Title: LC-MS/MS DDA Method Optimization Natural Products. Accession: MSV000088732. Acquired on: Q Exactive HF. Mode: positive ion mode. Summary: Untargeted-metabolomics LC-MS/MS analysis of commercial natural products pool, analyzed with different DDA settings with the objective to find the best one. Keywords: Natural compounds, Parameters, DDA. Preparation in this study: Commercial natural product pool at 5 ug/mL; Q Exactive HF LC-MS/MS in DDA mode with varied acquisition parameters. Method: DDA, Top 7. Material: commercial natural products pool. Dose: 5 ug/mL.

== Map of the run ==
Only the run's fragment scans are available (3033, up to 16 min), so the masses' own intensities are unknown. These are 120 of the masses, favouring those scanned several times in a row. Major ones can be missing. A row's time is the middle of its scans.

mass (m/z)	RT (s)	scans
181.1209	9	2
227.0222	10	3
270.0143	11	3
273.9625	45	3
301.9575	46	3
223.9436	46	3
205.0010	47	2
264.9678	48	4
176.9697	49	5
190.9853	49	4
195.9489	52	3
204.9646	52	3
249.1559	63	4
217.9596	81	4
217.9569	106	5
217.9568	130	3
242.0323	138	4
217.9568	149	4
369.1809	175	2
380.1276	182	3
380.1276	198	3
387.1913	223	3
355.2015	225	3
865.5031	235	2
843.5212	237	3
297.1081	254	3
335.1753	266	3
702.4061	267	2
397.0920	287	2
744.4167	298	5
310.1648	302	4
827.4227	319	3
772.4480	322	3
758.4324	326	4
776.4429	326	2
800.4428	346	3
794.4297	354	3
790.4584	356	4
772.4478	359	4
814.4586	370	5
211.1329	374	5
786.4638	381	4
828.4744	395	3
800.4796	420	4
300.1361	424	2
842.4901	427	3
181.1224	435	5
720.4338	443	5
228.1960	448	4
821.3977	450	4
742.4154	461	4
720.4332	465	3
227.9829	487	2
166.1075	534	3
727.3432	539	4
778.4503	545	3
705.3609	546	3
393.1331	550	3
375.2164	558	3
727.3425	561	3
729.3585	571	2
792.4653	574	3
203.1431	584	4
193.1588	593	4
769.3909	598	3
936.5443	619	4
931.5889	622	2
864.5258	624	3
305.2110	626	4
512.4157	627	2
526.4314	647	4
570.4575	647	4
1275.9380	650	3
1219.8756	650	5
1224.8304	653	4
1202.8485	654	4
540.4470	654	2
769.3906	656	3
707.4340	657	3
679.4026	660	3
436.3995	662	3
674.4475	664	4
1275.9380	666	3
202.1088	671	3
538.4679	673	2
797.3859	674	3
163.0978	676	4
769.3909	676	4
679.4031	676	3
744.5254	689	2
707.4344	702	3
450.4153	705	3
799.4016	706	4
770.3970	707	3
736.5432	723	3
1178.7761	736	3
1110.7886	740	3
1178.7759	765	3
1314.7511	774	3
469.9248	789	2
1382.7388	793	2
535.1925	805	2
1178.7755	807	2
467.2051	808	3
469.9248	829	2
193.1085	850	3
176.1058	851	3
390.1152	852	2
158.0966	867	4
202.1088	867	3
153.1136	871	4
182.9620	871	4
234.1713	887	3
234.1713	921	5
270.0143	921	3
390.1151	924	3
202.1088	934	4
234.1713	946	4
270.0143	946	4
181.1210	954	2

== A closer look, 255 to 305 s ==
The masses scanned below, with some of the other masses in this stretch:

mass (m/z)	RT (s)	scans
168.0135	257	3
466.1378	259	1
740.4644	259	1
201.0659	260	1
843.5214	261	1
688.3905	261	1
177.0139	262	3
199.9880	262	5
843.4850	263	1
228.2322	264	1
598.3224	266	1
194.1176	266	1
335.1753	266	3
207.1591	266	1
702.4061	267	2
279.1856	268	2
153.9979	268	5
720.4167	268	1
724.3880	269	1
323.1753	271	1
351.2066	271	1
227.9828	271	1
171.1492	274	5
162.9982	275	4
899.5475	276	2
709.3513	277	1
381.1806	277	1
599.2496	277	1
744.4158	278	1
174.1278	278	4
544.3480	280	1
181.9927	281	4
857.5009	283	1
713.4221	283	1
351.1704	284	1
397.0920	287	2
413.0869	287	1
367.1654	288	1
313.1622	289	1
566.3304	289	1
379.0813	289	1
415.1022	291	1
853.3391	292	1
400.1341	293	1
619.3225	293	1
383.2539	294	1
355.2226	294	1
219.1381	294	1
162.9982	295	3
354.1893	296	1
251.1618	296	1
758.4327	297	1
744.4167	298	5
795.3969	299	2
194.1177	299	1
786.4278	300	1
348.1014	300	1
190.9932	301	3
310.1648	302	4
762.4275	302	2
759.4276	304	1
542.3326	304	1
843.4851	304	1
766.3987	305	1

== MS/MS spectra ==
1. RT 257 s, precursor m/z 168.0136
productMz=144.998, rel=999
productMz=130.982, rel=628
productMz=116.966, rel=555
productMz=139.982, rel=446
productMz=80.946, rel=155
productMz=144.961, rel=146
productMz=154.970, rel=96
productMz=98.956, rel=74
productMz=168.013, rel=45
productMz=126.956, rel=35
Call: Likely inorganic or metal-containing ion.

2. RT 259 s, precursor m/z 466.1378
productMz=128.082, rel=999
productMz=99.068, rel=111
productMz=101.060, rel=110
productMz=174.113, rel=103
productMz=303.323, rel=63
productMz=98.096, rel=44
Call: Low-mass fragments fit 174.113 C8H16NO3+, 128.082 C5H10N3O+, 101.060 C5H9O2+. Ranked ion formulas (unconfirmed): C21H25ClN3O7+ 0.39. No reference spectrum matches.

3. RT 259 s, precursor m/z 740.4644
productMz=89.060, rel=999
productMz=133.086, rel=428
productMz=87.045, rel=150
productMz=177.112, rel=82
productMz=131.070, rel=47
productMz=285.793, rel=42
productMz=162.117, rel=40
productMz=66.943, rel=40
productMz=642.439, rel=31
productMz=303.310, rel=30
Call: [M+NH4]+ of C32H66O17, probably HO-PEG16-OH, OCCOCCOCCOCCOCCOCCOCCOCCOCCOCCOCCOCCOCCOCCOCCOCCO.
Fragment ions: 87.045 = C4H7O2+; 89.060 = C4H9O2+; 131.070 = C6H11O3+; 133.086 = C6H13O3+; 177.112 = C8H17O4+
Possible structures for C32H66O17 [M+NH4]+ (probability): HO-PEG16-OH, OCCOCCOCCOCCOCCOCCOCCOCCOCCOCCOCCOCCOCCOCCOCCOCCO, p=83%; none of these, p=17%

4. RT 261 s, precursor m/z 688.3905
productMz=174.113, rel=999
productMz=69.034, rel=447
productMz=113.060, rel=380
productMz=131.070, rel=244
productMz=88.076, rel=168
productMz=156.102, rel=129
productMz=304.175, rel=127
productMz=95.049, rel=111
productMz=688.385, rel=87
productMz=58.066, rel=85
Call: Likely formula C34H57NO13 ([M+H]+, ion C34H58NO13+). Class: Organooxygen compounds.
Fragment ions: 58.066 = C3H8N+; 69.034 = C4H5O+; 88.076 = C4H10NO+; 95.049 = C6H7O+; 113.060 = C6H9O2+; 131.070 = C6H11O3+; 156.102 = C8H14NO2+; 174.113 = C8H16NO3+; 304.175 = C14H26NO6+; 688.385 = C34H58NO13+ precursor

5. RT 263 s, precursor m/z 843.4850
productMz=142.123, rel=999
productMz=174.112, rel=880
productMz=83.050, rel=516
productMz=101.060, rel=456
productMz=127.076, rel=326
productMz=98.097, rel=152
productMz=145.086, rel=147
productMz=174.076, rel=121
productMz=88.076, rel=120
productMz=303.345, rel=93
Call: Ion formula probably C42H71N2O15+.
Fragment ions: 83.050 = C5H7O+; 88.076 = C4H10NO+; 98.097 = C6H12N+; 101.060 = C5H9O2+; 127.076 = C7H11O2+; 142.123 = C8H16NO+; 145.086 = C7H13O3+; 174.076 = C7H12NO4+; 174.112 = C8H16NO3+

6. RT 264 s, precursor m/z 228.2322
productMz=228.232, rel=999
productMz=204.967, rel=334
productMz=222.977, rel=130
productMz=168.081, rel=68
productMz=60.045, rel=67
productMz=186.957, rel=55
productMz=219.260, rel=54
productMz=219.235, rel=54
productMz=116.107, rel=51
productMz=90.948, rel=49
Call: Ion formula probably C14H30NO+.

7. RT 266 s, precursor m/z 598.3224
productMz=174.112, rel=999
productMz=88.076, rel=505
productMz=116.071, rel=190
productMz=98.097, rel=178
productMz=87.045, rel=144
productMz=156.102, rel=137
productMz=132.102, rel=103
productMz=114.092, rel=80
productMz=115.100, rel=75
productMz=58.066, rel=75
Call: [M+H]+ of C30H47NO11; a weak lead is COC1C(OC(C)=O)CC(=O)OC(C)CC=CC=CC(=O)C(C)CC(CC=O)C1OC1OC(C)C(O)C(N(C)C)C1O or something close to it.
Fragment ions: 58.066 = C3H8N+; 87.045 = C4H7O2+; 88.076 = C4H10NO+; 98.097 = C6H12N+; 114.092 = C6H12NO+; 116.071 = C5H10NO2+; 132.102 = C6H14NO2+; 156.102 = C8H14NO2+; 174.112 = C8H16NO3+
Possible structures for C30H47NO11 [M+H]+ (probability): COC1C(OC(C)=O)CC(=O)OC(C)CC=CC=CC(=O)C(C)CC(CC=O)C1OC1OC(C)C(O)C(N(C)C)C1O, p=41%; none of these, p=59%

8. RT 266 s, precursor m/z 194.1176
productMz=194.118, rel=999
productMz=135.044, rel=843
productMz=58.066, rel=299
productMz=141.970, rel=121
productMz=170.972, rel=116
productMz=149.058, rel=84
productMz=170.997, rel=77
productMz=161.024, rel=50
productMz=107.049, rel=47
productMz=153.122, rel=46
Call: Likely formula C11H15NO2 ([M+H]+, ion C11H16NO2+). This scan alone may not settle the call.
Fragment ions: 58.066 = C3H8N+ (loss of C8H8O2); 107.049 = C7H7O+ (loss of C4H9NO); 135.044 = C8H7O2+ (loss of C3H9N); 194.118 = C11H16NO2+ precursor

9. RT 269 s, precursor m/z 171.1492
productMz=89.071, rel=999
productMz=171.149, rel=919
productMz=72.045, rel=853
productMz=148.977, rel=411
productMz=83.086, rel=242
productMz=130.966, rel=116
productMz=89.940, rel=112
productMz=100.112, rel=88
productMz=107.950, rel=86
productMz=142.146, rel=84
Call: Likely formula C9H18N2O ([M+H]+, ion C9H19N2O+).
Fragment ions: 72.045 = C3H6NO+ (loss of C6H13N); 83.086 = C6H11+ (loss of C3H8N2O); 89.071 = C3H9N2O+ (loss of C6H10); 100.112 = C6H14N+ (loss of C3H5NO); 171.149 = C9H19N2O+ precursor
Possible structures for C9H18N2O [M+H]+ (probability): 3-Cyclohexyl-1,1-dimethylurea, CN(C)C(=O)NC1CCCCC1, p=49%; none of these, p=51%

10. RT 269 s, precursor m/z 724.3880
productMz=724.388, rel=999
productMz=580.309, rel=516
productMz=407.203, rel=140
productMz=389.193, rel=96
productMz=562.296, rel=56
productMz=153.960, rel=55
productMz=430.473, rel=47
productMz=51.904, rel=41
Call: [M+Na]+ of C35H59NO13; best candidate, uncertain: Turimycin, COC1C(O)CC(=O)OC(C)CC=CC=CC(O)C(C)CC(CC=O)C1OC1OC(C)C(OC2CC(C)(O)C(O)C(C)O2)C(N(C)C)C1O. Class: Organooxygen compounds.
Fragment ions: 389.193 = C20H30NaO6+; 580.309 = C28H47NNaO10+ (loss of C7H12O3); 724.388 = C35H59NNaO13+ precursor
Possible structures for C35H59NO13 [M+Na]+ (probability): Turimycin, COC1C(O)CC(=O)OC(C)CC=CC=CC(O)C(C)CC(CC=O)C1OC1OC(C)C(OC2CC(C)(O)C(O)C(C)O2)C(N(C)C)C1O, p=61%; none of these, p=39%

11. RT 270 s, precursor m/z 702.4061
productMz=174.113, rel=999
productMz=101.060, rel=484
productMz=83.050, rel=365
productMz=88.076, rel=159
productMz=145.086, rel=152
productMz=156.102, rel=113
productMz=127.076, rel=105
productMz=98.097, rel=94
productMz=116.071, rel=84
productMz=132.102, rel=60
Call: Comes out with scan 10, and the two masses fit one molecule, C35H59NO13, as [M+Na]+ there and [M+H]+ here. [M+H]+ of C35H59NO13, probably Turimycin, COC1C(O)CC(=O)OC(C)CC=CC=CC(O)C(C)CC(CC=O)C1OC1OC(C)C(OC2CC(C)(O)C(O)C(C)O2)C(N(C)C)C1O. Class: Organooxygen compounds.
Fragment ions: 83.050 = C5H7O+; 88.076 = C4H10NO+; 98.097 = C6H12N+; 101.060 = C5H9O2+; 116.071 = C5H10NO2+; 127.076 = C7H11O2+; 132.102 = C6H14NO2+; 145.086 = C7H13O3+; 156.102 = C8H14NO2+; 174.113 = C8H16NO3+
Possible structures for C35H59NO13 [M+H]+ (probability): Turimycin, COC1C(O)CC(=O)OC(C)CC=CC=CC(O)C(C)CC(CC=O)C1OC1OC(C)C(OC2CC(C)(O)C(O)C(C)O2)C(N(C)C)C1O, p=78%; none of these, p=22%

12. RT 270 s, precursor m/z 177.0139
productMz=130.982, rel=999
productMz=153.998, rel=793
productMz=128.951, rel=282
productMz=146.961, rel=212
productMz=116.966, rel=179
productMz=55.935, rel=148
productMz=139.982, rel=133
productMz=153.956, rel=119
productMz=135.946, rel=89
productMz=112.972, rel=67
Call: Likely inorganic or metal-containing ion.

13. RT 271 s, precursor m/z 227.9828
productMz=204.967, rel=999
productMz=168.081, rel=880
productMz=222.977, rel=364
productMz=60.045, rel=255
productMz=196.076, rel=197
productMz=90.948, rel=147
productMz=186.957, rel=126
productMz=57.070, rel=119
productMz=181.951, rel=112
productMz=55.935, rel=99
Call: Likely inorganic or metal-containing ion.

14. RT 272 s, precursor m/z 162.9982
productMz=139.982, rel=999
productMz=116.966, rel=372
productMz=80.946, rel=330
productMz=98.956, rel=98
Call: Likely inorganic or metal-containing ion.

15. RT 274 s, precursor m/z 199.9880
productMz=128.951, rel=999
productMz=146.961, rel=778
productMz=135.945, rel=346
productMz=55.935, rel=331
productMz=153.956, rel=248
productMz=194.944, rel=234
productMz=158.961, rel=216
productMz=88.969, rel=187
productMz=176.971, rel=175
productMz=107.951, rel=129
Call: Likely inorganic or metal-containing ion.

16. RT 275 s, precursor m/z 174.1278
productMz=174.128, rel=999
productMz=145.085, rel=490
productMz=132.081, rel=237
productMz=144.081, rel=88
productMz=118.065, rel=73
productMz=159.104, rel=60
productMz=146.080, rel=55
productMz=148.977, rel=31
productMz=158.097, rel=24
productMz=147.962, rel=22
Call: [M+H]+ of C12H15N, probably 2,2,4-Trimethyl-1,2-dihydroquinoline, CC1=CC(C)(C)Nc2ccccc21.

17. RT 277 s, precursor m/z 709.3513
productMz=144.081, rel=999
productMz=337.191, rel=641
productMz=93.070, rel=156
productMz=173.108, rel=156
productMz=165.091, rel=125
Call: Low-mass fragments fit 173.108 C11H13N2+, 165.091 C10H13O2+, 144.081 C10H10N+, 93.070 C7H9+. No confident formula. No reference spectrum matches.

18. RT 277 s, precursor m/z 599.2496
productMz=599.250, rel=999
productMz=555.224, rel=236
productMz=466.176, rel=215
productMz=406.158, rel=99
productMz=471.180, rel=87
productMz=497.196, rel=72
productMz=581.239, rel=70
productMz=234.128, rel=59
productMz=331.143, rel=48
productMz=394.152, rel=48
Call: Precursor loses H2O to 581.239. Ranked ion formulas (unconfirmed): C33H35N4O7+ 0.31. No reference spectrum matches.

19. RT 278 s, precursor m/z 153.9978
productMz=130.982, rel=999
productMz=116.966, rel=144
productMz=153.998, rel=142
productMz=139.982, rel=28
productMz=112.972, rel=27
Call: Likely inorganic or metal-containing ion.

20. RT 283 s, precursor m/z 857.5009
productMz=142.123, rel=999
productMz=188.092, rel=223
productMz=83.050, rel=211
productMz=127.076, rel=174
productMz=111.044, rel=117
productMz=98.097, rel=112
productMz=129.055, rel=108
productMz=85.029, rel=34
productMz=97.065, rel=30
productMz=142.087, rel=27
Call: Ion formula probably C43H73N2O15+. Class: Organooxygen compounds.
Fragment ions: 83.050 = C5H7O+; 98.097 = C6H12N+; 111.044 = C6H7O2+; 127.076 = C7H11O2+; 129.055 = C6H9O3+; 142.123 = C8H16NO+; 188.092 = C8H14NO4+

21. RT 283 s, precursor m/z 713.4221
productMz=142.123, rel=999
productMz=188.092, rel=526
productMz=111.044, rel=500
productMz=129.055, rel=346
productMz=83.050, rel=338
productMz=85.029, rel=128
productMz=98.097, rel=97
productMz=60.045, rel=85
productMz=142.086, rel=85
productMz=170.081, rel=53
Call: Likely formula C36H60N2O12 ([M+H]+, ion C36H61N2O12+).
Fragment ions: 60.045 = C2H6NO+; 83.050 = C5H7O+; 85.029 = C4H5O2+; 98.097 = C6H12N+; 111.044 = C6H7O2+; 129.055 = C6H9O3+; 142.086 = C7H12NO2+; 142.123 = C8H16NO+; 170.081 = C8H12NO3+; 188.092 = C8H14NO4+
Possible structures for C36H60N2O12 [M+H]+ (probability): COC1C(O)CC(=O)OC(C)CC=CC=CC(OC2CCC(N(C)C)C(C)O2)C(C)CC(CC=O)C1OC1OC(C)C(O)C(NC(C)=O)C1O (in silico), p=20%; none of these, p=80%

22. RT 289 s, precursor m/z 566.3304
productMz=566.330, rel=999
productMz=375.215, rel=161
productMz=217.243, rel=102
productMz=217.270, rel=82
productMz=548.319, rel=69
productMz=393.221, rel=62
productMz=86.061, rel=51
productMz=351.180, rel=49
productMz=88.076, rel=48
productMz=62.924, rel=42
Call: Likely formula C28H49NO9 ([M+Na]+, ion C28H49NNaO9+).

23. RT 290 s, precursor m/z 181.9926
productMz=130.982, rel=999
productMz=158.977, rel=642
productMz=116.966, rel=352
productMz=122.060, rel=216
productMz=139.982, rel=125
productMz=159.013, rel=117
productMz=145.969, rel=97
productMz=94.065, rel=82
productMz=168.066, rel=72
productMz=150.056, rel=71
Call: Likely inorganic or metal-containing ion. This scan alone may not settle the call.

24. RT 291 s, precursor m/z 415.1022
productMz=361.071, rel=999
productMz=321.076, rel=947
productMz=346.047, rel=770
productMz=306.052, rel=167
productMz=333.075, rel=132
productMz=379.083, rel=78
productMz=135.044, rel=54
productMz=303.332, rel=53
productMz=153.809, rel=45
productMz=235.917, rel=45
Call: [M+H]+ of C21H18O9, probably Adriamycinone, COc1cccc2c1C(=O)c1c(O)c3c(c(O)c1C2=O)CC(O)(C(=O)CO)CC3O. Class: Naphthacenes.
Fragment ions: 135.044 = C8H7O2+ methylenedioxybenzyl or methoxybenzoyl; 306.052 = C18H10O5+•; 321.076 = C19H13O5+ (loss of C2H6O4); 361.071 = C21H13O6+ (loss of 3 H2O); 379.083 = C21H15O7+ (loss of 2 H2O)
Possible structures for C21H18O9 [M+H]+ (probability): Adriamycinone, COc1cccc2c1C(=O)c1c(O)c3c(c(O)c1C2=O)CC(O)(C(=O)CO)CC3O, p=79%; none of these, p=21%

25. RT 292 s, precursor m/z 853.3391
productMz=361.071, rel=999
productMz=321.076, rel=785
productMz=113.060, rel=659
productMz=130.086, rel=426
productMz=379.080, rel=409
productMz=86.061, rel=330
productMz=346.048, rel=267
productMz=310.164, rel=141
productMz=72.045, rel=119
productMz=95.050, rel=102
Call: Low-mass fragments fit 130.086 C6H12NO2+, 113.060 C6H9O2+, 95.050 C6H7O+, 86.061 C4H8NO+. No confident formula. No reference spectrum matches.

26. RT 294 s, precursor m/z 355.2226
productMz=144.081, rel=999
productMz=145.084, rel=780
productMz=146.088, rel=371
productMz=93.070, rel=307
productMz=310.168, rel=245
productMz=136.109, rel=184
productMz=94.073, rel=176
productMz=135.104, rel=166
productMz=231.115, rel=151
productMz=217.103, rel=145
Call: Low-mass fragments fit 144.081 C10H10N+, 93.070 C7H9+. No confident formula. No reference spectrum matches.

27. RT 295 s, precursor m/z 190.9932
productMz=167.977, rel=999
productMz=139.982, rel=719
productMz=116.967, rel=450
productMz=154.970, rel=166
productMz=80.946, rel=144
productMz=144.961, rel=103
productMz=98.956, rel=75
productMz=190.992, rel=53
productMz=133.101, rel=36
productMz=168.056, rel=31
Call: Likely inorganic or metal-containing ion.

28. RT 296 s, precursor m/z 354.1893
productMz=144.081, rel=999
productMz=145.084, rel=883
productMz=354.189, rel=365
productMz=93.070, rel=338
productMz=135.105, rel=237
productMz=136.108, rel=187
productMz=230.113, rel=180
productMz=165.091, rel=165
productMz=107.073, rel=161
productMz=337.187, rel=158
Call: Composition C21H25N2O3+; not identified further. The selected precursor is its M+1 isotope peak.

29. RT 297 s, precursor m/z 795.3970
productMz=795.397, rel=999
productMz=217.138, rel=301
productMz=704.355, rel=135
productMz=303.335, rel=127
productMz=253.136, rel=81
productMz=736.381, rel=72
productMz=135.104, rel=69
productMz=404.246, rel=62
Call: Ion formula probably C45H55N4O9+. This scan alone may not settle the call.

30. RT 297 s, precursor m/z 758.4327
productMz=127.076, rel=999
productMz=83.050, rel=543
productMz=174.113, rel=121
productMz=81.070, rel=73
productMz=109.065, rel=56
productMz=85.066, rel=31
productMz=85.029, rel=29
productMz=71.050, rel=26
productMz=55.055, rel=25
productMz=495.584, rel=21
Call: Likely formula C38H63NO14 ([M+H]+, ion C38H64NO14+).
Fragment ions: 81.070 = C6H9+; 83.050 = C5H7O+; 109.065 = C7H9O+; 127.076 = C7H11O2+; 174.113 = C8H16NO3+
Possible structures for C38H63NO14 [M+H]+ (probability): Leucomycin A7, CCC(=O)OC1C(C)OC(OC2C(C)OC(OC3C(CC=O)CC(C)C(O)C=CC=CCC(C)OC(=O)CC(O)C3OC)C(O)C2N(C)C)CC1(C)O, p=16%; CCC(=O)OC1C=CC=CCC(C)OC(=O)CC(O)C(OC)C(OC2OC(C)C(OC3CC(C)(O)C(O)C(C)O3)C(N(C)C)C2O)C(CC=O)CC1C, p=3%; none of these, p=81%

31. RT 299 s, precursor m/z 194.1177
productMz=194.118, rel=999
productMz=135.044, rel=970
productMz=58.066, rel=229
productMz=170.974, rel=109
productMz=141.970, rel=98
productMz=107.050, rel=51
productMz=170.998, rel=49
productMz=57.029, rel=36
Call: [M]+ of C11H16NO2; best candidate, uncertain: (4-carboxyphenyl)methyl-trimethylazanium, C[N+](C)(C)Cc1ccc(C(=O)O)cc1.
Fragment ions: 58.066 = C3H8N+ (loss of C8H8O2); 107.050 = C7H7O+ (loss of C4H9NO); 135.044 = C8H7O2+ (loss of C3H9N); 194.118 = C11H16NO2+ precursor
Possible structures for C11H16NO2 [M]+ (probability): (4-carboxyphenyl)methyl-trimethylazanium, C[N+](C)(C)Cc1ccc(C(=O)O)cc1, p=56%; (3-carboxyphenyl)methyl-trimethylazanium, C[N+](C)(C)Cc1cccc(C(=O)O)c1, p=6%; none of these, p=38%

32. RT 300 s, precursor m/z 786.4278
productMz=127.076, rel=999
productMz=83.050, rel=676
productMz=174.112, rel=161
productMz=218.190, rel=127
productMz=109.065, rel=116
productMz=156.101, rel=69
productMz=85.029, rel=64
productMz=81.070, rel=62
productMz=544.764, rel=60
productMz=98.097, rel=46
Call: [M+H]+ of C39H63NO15; a weak lead is Leucomycin A8, COC1C(OC(C)=O)CC(=O)OC(C)CC=CC=CC(O)C(C)CC(CC=O)C1OC1OC(C)C(OC2CC(C)(O)C(OC(C)=O)C(C)O2)C(N(C)C)C1O or something close to it.
Fragment ions: 81.070 = C6H9+; 83.050 = C5H7O+; 85.029 = C4H5O2+; 98.097 = C6H12N+; 109.065 = C7H9O+; 127.076 = C7H11O2+; 156.101 = C8H14NO2+; 174.112 = C8H16NO3+; 218.190 = C15H24N+
Possible structures for C39H63NO15 [M+H]+ (probability): Leucomycin A8, COC1C(OC(C)=O)CC(=O)OC(C)CC=CC=CC(O)C(C)CC(CC=O)C1OC1OC(C)C(OC2CC(C)(O)C(OC(C)=O)C(C)O2)C(N(C)C)C1O, p=9%; COC1C(OC(C)=O)CC(=O)OC(C)CC=CC=CC(O)C(C)CC(CC=O)C1OC1OC(C)C(OC2CC(C)(OC(C)=O)C(O)C(C)O2)C(N(C)C)C1O, p=5%; COC1C(OC(C)=O)CC(=O)OC(C)CC=CC=CC(OC(C)=O)C(C)CC(CC=O)C1OC1OC(C)C(OC2CC(C)(O)C(O)C(C)O2)C(N(C)C)C1O, p=3%; COC1C(O)CC(=O)OC(C)CC=CC=CC(OC(C)=O)C(C)CC(CC=O)C1OC1OC(C)C(OC2CC(C)(O)C(OC(C)=O)C(C)O2)C(N(C)C)C1O, p=3%; none of these, p=80%

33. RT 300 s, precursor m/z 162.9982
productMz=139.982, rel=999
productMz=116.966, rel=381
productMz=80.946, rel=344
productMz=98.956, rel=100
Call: Likely inorganic or metal-containing ion.

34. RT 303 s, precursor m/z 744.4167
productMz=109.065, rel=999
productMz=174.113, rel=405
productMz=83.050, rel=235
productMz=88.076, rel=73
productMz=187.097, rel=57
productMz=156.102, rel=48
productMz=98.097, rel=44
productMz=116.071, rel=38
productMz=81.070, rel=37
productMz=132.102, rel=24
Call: [M+H]+ of C37H61NO14; best candidate, uncertain: Leucomycin A9, COC1C(O)CC(=O)OC(C)CC=CC=CC(O)C(C)CC(CC=O)C1OC1OC(C)C(OC2CC(C)(O)C(OC(C)=O)C(C)O2)C(N(C)C)C1O. Class: Organooxygen compounds.
Fragment ions: 83.050 = C5H7O+; 88.076 = C4H10NO+; 98.097 = C6H12N+; 109.065 = C7H9O+; 156.102 = C8H14NO2+; 174.113 = C8H16NO3+; 187.097 = C9H15O4+
Possible structures for C37H61NO14 [M+H]+ (probability): Leucomycin A9, COC1C(O)CC(=O)OC(C)CC=CC=CC(O)C(C)CC(CC=O)C1OC1OC(C)C(OC2CC(C)(O)C(OC(C)=O)C(C)O2)C(N(C)C)C1O, p=69%; COC1C(OC(C)=O)CC(=O)OC(C)CC=CC=CC(O)C(C)CC(CC=O)C1OC1OC(C)C(OC2CC(C)(O)C(O)C(C)O2)C(N(C)C)C1O, p=4%; none of these, p=27%

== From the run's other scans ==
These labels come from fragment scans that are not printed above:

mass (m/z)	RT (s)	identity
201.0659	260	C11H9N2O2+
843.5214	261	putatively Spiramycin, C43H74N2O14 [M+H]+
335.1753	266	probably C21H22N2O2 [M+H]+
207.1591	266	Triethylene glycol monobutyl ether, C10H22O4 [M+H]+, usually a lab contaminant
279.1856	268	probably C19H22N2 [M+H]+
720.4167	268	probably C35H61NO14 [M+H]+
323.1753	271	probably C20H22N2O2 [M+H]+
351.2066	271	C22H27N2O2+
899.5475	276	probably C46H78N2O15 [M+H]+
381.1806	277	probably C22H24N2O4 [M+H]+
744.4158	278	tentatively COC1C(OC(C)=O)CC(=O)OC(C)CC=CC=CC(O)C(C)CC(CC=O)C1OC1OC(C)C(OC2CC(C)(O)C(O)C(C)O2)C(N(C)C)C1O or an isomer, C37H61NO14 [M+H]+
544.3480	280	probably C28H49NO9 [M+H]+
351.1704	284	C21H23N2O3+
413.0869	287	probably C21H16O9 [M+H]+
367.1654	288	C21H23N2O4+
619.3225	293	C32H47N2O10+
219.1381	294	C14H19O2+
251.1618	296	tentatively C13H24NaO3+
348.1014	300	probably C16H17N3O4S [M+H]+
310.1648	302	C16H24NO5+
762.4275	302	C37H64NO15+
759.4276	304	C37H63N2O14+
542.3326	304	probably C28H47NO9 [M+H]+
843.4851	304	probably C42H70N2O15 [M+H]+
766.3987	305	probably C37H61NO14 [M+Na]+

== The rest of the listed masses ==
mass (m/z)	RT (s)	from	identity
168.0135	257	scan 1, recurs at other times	probably an inorganic or metal-containing ion (perhaps background, or a peak's tail)
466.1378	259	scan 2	unassigned
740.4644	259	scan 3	likely HO-PEG16-OH, C32H66O17 [M+NH4]+, usually a lab contaminant
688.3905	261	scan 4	probably C34H57NO13 [M+H]+
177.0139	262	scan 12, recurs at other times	probably an inorganic or metal-containing ion (perhaps background, or a peak's tail)
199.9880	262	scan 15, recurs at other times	probably an inorganic or metal-containing ion (perhaps background, or a peak's tail)
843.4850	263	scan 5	tentatively C42H71N2O15+
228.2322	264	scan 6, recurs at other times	tentatively C14H30NO+ (perhaps background, or a peak's tail)
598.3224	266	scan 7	tentatively COC1C(OC(C)=O)CC(=O)OC(C)CC=CC=CC(=O)C(C)CC(CC=O)C1OC1OC(C)C(O)C(N(C)C)C1O or an isomer, C30H47NO11 [M+H]+
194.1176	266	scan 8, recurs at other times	probably C11H15NO2 [M+H]+ (perhaps background, or a peak's tail)
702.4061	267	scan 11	likely Turimycin, C35H59NO13 [M+H]+
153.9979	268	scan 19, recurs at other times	probably an inorganic or metal-containing ion (perhaps background, or a peak's tail)
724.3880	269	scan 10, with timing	probably [M+Na]+ of the molecule that gives 702.4061 (likely Turimycin)
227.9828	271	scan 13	probably an inorganic or metal-containing ion
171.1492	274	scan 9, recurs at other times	probably C9H18N2O [M+H]+ (perhaps background, or a peak's tail)
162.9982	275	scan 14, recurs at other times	probably an inorganic or metal-containing ion (perhaps background, or a peak's tail)
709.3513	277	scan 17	unassigned
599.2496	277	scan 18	unassigned
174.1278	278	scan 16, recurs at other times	likely 2,2,4-Trimethyl-1,2-dihydroquinoline, C12H15N [M+H]+, usually a lab contaminant (perhaps background, or a peak's tail)
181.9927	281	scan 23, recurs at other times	probably an inorganic or metal-containing ion (perhaps background, or a peak's tail)
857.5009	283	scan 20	tentatively C43H73N2O15+
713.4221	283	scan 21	probably C36H60N2O12 [M+H]+
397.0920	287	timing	probably [M+H-H2O]+ of the molecule that gives 415.1022 (likely Adriamycinone)
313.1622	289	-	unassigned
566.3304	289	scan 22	probably C28H49NO9 [M+Na]+
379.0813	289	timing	probably [M+H-2H2O]+ of the molecule that gives 415.1022 (likely Adriamycinone)
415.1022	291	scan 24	likely Adriamycinone, C21H18O9 [M+H]+
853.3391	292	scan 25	unassigned
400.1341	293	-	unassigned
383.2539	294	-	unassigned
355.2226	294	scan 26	unassigned
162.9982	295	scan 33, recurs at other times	probably an inorganic or metal-containing ion (perhaps background, or a peak's tail)
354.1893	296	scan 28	perhaps an isotope peak of C21H25N2O3+
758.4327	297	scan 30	probably C38H63NO14 [M+H]+
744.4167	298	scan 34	tentatively Leucomycin A9, C37H61NO14 [M+H]+
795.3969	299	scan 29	tentatively C45H55N4O9+
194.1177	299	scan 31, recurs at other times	tentatively (4-carboxyphenyl)methyl-trimethylazanium, C11H16NO2 [M]+, usually a lab contaminant (perhaps background, or a peak's tail)
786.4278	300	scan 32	tentatively Leucomycin A8 or an isomer, C39H63NO15 [M+H]+
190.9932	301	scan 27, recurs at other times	probably an inorganic or metal-containing ion (perhaps background, or a peak's tail)

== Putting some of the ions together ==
- At 267 s, 2 masses probably come from one molecule, likely Turimycin (C35H59NO13): 702.4061 [M+H]+ and 724.3880 [M+Na]+.
- At 291 s, 3 masses probably come from one molecule, likely Adriamycinone (C21H18O9): 415.1022 [M+H]+, 397.0920 [M+H-H2O]+ and 379.0813 [M+H-2H2O]+.